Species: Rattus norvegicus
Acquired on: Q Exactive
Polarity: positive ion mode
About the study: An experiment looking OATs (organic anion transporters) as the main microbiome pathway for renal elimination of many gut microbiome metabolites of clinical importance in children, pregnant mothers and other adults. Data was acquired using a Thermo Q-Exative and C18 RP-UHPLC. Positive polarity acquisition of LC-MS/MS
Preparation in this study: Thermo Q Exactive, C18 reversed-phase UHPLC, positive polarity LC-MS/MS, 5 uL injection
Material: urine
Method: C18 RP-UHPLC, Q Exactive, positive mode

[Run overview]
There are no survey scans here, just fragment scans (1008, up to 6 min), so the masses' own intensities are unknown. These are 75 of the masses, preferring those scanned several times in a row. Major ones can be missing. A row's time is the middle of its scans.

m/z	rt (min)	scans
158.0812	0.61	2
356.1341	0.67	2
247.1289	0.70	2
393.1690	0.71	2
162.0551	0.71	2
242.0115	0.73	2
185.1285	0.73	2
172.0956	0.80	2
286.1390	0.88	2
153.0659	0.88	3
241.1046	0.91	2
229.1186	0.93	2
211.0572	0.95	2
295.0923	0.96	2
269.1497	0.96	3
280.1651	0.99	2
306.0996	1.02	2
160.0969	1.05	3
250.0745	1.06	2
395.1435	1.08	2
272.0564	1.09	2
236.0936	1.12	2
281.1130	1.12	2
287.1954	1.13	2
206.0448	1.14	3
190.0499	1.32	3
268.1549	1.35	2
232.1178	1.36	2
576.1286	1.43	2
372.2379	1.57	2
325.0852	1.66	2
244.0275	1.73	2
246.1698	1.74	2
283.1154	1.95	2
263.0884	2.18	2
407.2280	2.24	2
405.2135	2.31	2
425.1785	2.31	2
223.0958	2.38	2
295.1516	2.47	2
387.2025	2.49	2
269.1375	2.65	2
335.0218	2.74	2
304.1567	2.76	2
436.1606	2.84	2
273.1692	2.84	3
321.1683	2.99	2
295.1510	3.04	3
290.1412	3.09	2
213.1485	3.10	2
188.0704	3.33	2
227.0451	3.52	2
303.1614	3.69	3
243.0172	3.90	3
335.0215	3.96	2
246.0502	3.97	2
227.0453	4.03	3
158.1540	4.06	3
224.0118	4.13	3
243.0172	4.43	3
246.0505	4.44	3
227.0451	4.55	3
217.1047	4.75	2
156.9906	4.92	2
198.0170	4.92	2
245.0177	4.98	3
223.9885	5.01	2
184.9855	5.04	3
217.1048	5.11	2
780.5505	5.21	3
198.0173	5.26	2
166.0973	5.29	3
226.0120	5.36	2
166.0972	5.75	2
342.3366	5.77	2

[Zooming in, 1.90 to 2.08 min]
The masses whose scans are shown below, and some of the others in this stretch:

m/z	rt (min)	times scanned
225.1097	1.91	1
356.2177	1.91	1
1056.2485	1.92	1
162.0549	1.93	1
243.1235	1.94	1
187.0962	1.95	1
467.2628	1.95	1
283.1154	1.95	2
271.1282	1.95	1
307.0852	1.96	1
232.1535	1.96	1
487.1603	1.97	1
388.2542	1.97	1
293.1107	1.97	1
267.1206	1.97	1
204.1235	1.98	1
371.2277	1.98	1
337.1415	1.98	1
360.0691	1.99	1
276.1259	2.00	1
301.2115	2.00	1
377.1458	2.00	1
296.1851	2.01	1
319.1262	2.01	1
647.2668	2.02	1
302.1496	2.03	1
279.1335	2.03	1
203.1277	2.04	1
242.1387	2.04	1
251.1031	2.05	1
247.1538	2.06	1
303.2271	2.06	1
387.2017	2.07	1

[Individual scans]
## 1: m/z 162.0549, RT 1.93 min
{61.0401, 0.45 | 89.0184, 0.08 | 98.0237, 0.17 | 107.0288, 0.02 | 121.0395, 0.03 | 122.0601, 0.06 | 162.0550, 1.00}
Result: The ion is C9H8NO2+. Another ion of the same compound would help confirm this.

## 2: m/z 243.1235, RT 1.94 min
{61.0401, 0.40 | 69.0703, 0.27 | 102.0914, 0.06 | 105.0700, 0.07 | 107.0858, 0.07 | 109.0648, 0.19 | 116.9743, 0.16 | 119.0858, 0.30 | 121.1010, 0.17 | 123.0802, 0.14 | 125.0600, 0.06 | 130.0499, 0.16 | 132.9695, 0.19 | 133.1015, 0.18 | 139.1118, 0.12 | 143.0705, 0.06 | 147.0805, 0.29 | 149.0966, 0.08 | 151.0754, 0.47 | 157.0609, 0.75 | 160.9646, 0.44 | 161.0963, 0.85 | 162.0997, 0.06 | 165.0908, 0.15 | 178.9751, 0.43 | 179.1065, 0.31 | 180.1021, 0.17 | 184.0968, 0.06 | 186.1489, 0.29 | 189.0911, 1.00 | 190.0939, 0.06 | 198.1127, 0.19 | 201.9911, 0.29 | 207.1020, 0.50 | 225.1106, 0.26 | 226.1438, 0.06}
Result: Ion formula probably C12H19O5+. This scan alone may not settle the call. Confidence 0.60.
Assigned peaks: 207.1020 = C12H15O3+ (2 H2O lost); 189.0911 = C12H13O2+ (3 H2O lost); 179.1065 = C11H15O2+ (CH2O2 + H2O lost); 165.0908 = C10H13O2+ (C2H6O3 lost); 161.0963 = C11H13O+; 151.0754 = C9H11O2+ (C3H8O3 lost); 149.0966 = C10H13O+ (C2H6O4 lost); 147.0805 = C10H11O+; 143.0705 = C7H11O3+; 139.1118 = C9H15O+; 133.1015 = C10H13+; 125.0600 = C7H9O2+; 123.0802 = C8H11O+; 121.1010 = C9H13+; 119.0858 = C9H11+; 109.0648 = C7H9O+; 107.0858 = C8H11+; 105.0700 = C8H9+; 69.0703 = C5H9+

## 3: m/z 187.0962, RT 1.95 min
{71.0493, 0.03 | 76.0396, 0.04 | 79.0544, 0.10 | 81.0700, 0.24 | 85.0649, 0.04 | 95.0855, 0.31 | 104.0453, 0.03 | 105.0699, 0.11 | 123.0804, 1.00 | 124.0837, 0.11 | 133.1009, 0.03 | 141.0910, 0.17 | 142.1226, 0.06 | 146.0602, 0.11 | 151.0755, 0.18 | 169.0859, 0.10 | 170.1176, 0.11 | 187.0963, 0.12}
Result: The ion is C9H15O4+. Confidence 1.00.
Assigned peaks: 187.0963 = precursor; 169.0859 = C9H13O3+ (H2O lost); 151.0755 = C9H11O2+ (2 H2O lost); 141.0910 = C8H13O2+ (CH2O2 lost); 123.0804 = C8H11O+ (CH2O2 + H2O lost); 105.0699 = C8H9+; 95.0855 = C7H11+ (C2H4O4 lost); 81.0700 = C6H9+; 79.0544 = C6H7+

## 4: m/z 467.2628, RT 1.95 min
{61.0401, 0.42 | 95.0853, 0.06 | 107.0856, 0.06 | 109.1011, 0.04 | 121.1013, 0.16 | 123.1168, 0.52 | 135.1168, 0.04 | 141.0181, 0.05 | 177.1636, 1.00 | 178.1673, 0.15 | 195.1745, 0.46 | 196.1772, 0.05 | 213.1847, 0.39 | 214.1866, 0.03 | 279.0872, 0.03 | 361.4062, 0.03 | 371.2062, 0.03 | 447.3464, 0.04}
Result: Low-mass fragments fit 123.1168 C9H15+, 121.1013 C9H13+, 107.0856 C8H11+, 95.0853 C7H11+.

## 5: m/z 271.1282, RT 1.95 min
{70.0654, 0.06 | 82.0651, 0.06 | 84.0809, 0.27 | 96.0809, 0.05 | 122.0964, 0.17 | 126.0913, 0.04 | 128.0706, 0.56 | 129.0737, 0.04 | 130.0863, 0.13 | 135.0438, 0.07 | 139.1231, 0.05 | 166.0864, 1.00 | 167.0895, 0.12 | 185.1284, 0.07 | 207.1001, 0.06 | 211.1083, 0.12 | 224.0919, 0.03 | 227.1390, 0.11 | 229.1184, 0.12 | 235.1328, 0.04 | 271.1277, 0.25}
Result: Level 4: C12H18N2O5 | [M+H]+.
Assigned peaks: 271.1277 = precursor; 229.1184 = C10H17N2O4+ (C2H2O lost); 227.1390 = C11H19N2O3+ (CO2 lost); 211.1083 = C10H15N2O3+ (C2H4O2 lost); 185.1284 = C9H17N2O2+ (C3H2O3 lost); 166.0864 = C9H12NO2+; 139.1231 = C8H15N2+; 135.0438 = C8H7O2+; 130.0863 = C6H12NO2+; 128.0706 = C6H10NO2+; 126.0913 = C7H12NO+; 122.0964 = C8H12N+; 96.0809 = C6H10N+; 84.0809 = C5H10N+; 82.0651 = C5H8N+; 70.0654 = C4H8N+

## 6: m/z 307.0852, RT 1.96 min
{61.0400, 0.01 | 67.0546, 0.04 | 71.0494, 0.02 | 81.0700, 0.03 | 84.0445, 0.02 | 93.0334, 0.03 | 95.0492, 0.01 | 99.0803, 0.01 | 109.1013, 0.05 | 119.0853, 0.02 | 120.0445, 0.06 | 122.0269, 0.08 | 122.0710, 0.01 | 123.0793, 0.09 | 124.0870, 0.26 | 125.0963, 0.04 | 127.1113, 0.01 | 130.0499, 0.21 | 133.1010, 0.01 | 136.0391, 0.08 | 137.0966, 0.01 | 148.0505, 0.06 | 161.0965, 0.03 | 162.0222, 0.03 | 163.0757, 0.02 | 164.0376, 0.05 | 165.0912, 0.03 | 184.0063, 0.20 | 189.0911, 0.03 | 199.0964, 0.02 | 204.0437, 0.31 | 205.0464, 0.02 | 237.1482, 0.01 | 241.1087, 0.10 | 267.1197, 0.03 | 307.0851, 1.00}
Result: Tentatively Cc1cc(C)nc(NS(=O)(=O)c2ccc(NC=O)cc2)n1 (C13H14N4O3S, [M+H]+). Confidence 0.67. Likely class: Benzene and substituted derivatives.
Assigned peaks: 307.0851 = precursor; 241.1087 = C13H13N4O+ (H2O2S lost); 204.0437 = C6H10N3O3S+; 184.0063 = C7H6NO3S+; 165.0912 = C10H13O2+; 164.0376 = C5H10NO3S+; 163.0757 = C10H11O2+; 162.0222 = C5H8NO3S+; 161.0965 = C11H13O+; 148.0505 = C7H6N3O+; 137.0966 = C9H13O+; 136.0391 = C7H6NO2+; 133.1010 = C10H13+; 130.0499 = C5H8NO3+; 124.0870 = C6H10N3+; 123.0793 = C6H9N3+•; 122.0710 = C6H8N3+; 122.0269 = C3H8NO2S+; 120.0445 = C7H6NO+; 119.0853 = C9H11+; 99.0803 = C6H11O+; 95.0492 = C6H7O+; 93.0334 = C6H5O+; 84.0445 = C4H6NO+; 81.0700 = C6H9+; 71.0494 = C4H7O+; 67.0546 = C5H7+
Structure candidates for C13H14N4O3S [M+H]+, most likely first: Cc1cc(C)nc(NS(=O)(=O)c2ccc(NC=O)cc2)n1 (0.67); something else (0.33)

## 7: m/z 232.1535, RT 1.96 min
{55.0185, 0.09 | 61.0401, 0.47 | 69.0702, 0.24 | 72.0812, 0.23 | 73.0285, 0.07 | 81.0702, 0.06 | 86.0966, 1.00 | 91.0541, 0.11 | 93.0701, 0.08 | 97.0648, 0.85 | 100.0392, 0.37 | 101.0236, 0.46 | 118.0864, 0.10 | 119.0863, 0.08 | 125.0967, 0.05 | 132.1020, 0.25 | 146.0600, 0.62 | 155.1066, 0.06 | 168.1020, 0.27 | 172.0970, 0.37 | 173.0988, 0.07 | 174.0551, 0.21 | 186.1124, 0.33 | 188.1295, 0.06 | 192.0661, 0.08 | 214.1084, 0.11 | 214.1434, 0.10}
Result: Ion formula probably C11H22NO4+. This scan alone may not settle the call. Confidence 0.78.
Assigned peaks: 214.1434 = C11H20NO3+ (H2O lost); 186.1124 = C9H16NO3+ (C2H6O lost); 172.0970 = C8H14NO3+ (C3H8O lost); 168.1020 = C9H14NO2+; 155.1066 = C9H15O2+ (C2H7NO2 lost); 132.1020 = C6H14NO2+; 125.0967 = C8H13O+; 119.0863 = C9H11+; 118.0864 = C5H12NO2+; 101.0236 = C4H5O3+; 100.0392 = C4H6NO2+; 97.0648 = C6H9O+; 93.0701 = C7H9+; 91.0541 = C7H7+; 86.0966 = C5H12N+; 81.0702 = C6H9+; 73.0285 = C3H5O2+; 72.0812 = C4H10N+; 69.0702 = C5H9+; 55.0185 = C3H3O+

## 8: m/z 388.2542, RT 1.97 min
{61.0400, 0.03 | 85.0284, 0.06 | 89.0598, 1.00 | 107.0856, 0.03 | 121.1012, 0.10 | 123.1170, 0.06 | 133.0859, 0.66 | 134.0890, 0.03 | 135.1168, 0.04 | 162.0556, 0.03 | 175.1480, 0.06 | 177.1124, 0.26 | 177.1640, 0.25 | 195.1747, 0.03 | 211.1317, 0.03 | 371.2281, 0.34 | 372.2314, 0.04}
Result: Likely Octaethylene glycol, OCCOCCOCCOCCOCCOCCOCCOCCO (C16H34O9, [M+NH4]+). Confidence 0.87. Likely class: Organooxygen compounds.
Assigned peaks: 371.2281 = C16H35O9+ (NH3 lost); 177.1640 = C13H21+; 177.1124 = C8H17O4+ from *CCOCCOCCOCCO; 175.1480 = C13H19+; 133.0859 = C6H13O3+ from *CCOCCOCCO; 123.1170 = C9H15+; 121.1012 = C9H13+; 89.0598 = C4H9O2+ from *CCOCCO; 85.0284 = C4H5O2+
Structure candidates for C16H34O9 [M+NH4]+, most likely first: Octaethylene glycol, OCCOCCOCCOCCOCCOCCOCCOCCO (0.87); something else (0.13)

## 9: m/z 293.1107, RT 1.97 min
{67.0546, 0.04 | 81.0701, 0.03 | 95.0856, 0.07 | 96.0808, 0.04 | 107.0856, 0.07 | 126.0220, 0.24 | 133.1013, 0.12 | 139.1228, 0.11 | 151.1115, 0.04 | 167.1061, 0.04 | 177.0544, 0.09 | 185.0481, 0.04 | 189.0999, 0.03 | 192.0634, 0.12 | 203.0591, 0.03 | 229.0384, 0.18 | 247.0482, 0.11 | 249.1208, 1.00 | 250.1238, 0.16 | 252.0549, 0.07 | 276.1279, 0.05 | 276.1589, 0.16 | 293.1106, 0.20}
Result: Comes out with scan 5, and together they fit one molecule, C12H18N2O5, as [M+H]+ there and [M+Na]+ here. Going by this scan only: Neutral losses: CO2 to 249.1208. Low-mass fragments fit 139.1228 C8H15N2+, 107.0856 C8H11+, 95.0856 C7H11+.

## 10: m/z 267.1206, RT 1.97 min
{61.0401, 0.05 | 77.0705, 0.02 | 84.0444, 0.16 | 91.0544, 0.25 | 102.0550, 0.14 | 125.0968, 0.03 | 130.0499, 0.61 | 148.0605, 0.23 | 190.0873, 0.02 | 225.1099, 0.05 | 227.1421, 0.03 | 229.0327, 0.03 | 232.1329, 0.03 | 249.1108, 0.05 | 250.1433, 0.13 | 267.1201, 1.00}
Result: Ion formula probably C12H20NaO5+. Another ion of the same compound would help confirm this. Much of the strong signal is not assigned to this ion.

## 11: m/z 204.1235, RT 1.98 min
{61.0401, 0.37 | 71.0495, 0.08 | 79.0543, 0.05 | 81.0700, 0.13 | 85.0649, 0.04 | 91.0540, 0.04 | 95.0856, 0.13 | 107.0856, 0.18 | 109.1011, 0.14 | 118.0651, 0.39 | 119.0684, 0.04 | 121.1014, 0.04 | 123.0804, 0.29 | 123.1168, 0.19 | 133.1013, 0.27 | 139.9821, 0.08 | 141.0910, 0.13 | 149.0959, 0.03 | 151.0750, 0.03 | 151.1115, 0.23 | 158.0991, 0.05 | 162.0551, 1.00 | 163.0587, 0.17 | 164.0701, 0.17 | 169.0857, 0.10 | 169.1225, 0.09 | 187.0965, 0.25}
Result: Ion formula probably C9H18NO4+. Much of the strong signal is not assigned to this ion.

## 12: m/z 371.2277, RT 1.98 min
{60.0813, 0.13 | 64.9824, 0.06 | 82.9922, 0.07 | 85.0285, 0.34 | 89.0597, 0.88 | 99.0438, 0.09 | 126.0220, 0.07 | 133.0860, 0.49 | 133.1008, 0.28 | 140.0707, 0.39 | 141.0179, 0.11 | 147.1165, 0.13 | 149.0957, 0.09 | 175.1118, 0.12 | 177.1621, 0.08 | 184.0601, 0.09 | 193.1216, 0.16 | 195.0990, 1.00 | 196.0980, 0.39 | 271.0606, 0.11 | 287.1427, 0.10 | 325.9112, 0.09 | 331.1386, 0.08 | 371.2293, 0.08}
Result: Comes out with scan 8, and together they fit one molecule, C16H34O9, as [M+NH4]+ there and [M+H]+ here. That would make the ion C16H35O9+.
Assigned peaks: 371.2293 = precursor; 193.1216 = C12H17O2+; 175.1118 = C12H15O+; 149.0957 = C10H13O+; 147.1165 = C11H15+; 141.0179 = C6H5O4+; 133.1008 = C10H13+; 133.0860 = C6H13O3+; 99.0438 = C5H7O2+; 89.0597 = C4H9O2+; 85.0285 = C4H5O2+

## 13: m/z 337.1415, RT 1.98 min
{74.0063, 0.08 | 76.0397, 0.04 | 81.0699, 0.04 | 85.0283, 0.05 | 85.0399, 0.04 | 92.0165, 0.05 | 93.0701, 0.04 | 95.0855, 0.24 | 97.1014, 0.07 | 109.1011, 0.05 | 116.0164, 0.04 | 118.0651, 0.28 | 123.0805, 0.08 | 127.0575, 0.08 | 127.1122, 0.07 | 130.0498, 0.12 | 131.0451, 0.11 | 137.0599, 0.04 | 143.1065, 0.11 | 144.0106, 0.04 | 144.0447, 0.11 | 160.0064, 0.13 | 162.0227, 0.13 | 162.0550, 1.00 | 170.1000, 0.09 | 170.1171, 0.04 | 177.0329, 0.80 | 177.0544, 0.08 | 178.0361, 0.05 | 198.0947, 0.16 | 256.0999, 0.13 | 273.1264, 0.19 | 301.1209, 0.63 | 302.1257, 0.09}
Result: Neutral losses: 2 H2O to 301.1209, CH2O2 + H2O to 273.1264. Low-mass fragments fit 143.1065 C8H15O2+, 130.0498 C5H8NO3+, 127.1122 C8H15O+, 123.0805 C8H11O+, 118.0651 C8H8N+, 97.1014 C7H13+, 95.0855 C7H11+. Ranked ion formulas (unconfirmed): C13H25N2O6S+, score 0.28.

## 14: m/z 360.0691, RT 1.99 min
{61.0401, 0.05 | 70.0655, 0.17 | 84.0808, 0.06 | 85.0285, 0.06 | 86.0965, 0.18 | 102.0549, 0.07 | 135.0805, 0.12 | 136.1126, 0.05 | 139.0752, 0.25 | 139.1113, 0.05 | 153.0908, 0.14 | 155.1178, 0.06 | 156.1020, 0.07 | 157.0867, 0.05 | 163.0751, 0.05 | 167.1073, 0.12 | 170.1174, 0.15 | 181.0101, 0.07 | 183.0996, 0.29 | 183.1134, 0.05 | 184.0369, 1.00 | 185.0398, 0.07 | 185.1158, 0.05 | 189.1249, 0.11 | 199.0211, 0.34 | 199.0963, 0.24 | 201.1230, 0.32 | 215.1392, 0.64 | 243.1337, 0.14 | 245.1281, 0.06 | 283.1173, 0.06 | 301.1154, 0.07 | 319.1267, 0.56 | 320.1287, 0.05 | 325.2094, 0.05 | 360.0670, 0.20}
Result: Ion formula probably C15H15NNaO8+.

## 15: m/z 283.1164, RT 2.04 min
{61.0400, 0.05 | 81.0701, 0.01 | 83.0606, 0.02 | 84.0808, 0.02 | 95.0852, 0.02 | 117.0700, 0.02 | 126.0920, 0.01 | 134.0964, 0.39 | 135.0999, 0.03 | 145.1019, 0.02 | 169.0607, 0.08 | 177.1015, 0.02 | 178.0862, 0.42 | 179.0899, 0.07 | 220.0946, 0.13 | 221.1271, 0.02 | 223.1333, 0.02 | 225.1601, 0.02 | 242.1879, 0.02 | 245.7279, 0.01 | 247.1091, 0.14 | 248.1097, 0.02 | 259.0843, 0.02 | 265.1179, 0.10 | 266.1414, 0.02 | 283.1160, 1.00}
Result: Ion formula probably C12H20NaO6+. Another ion of the same compound would help confirm this.

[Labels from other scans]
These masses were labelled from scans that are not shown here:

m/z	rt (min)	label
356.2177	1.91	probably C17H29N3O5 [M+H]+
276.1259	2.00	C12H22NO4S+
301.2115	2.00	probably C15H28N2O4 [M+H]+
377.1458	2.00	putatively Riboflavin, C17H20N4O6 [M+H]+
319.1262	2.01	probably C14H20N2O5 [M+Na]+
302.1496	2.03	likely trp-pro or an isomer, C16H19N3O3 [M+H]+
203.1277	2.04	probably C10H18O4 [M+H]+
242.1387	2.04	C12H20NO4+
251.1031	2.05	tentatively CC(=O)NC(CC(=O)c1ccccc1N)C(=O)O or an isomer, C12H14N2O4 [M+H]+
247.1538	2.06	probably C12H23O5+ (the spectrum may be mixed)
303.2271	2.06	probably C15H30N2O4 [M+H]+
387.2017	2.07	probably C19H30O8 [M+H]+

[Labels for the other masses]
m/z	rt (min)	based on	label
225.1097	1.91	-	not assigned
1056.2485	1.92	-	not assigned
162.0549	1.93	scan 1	probably C9H8NO2+
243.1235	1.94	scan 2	tentatively C12H19O5+
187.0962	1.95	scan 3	C9H15O4+
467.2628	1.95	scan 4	not assigned
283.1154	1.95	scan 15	tentatively C12H20NaO6+
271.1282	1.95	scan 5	probably C12H18N2O5 [M+H]+
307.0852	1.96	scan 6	tentatively Cc1cc(C)nc(NS(=O)(=O)c2ccc(NC=O)cc2)n1, C13H14N4O3S [M+H]+
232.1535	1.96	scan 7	tentatively C11H22NO4+
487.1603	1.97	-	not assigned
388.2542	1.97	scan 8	likely Octaethylene glycol, C16H34O9 [M+NH4]+, usually a lab contaminant
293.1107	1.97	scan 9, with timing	probably [M+Na]+ of the molecule that gives 271.1282 (C12H18N2O5)
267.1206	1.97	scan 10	tentatively C12H20NaO5+ (the spectrum may be mixed)
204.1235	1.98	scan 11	tentatively C9H18NO4+ (the spectrum may be mixed)
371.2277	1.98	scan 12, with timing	probably [M+H]+ of the molecule that gives 388.2542 (likely Octaethylene glycol), usually a lab contaminant
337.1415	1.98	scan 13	not assigned
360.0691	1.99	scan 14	tentatively C15H15NNaO8+
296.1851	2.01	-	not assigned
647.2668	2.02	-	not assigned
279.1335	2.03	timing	probably [M+H-H2O]+ of the molecule that gives 319.1262 (C14H20N2O5)

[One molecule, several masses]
- At 1.95 min, 2 masses probably come from one molecule, C12H18N2O5: 271.1282 [M+H]+ and 293.1107 [M+Na]+.
- At 1.97 min, 2 masses probably come from one molecule, likely Octaethylene glycol (C16H34O9), usually a lab contaminant: 388.2542 [M+NH4]+ and 371.2277 [M+H]+.
- At 2.01 min, 2 masses probably come from one molecule, C14H20N2O5: 319.1262 [M+Na]+ and 279.1335 [M+H-H2O]+.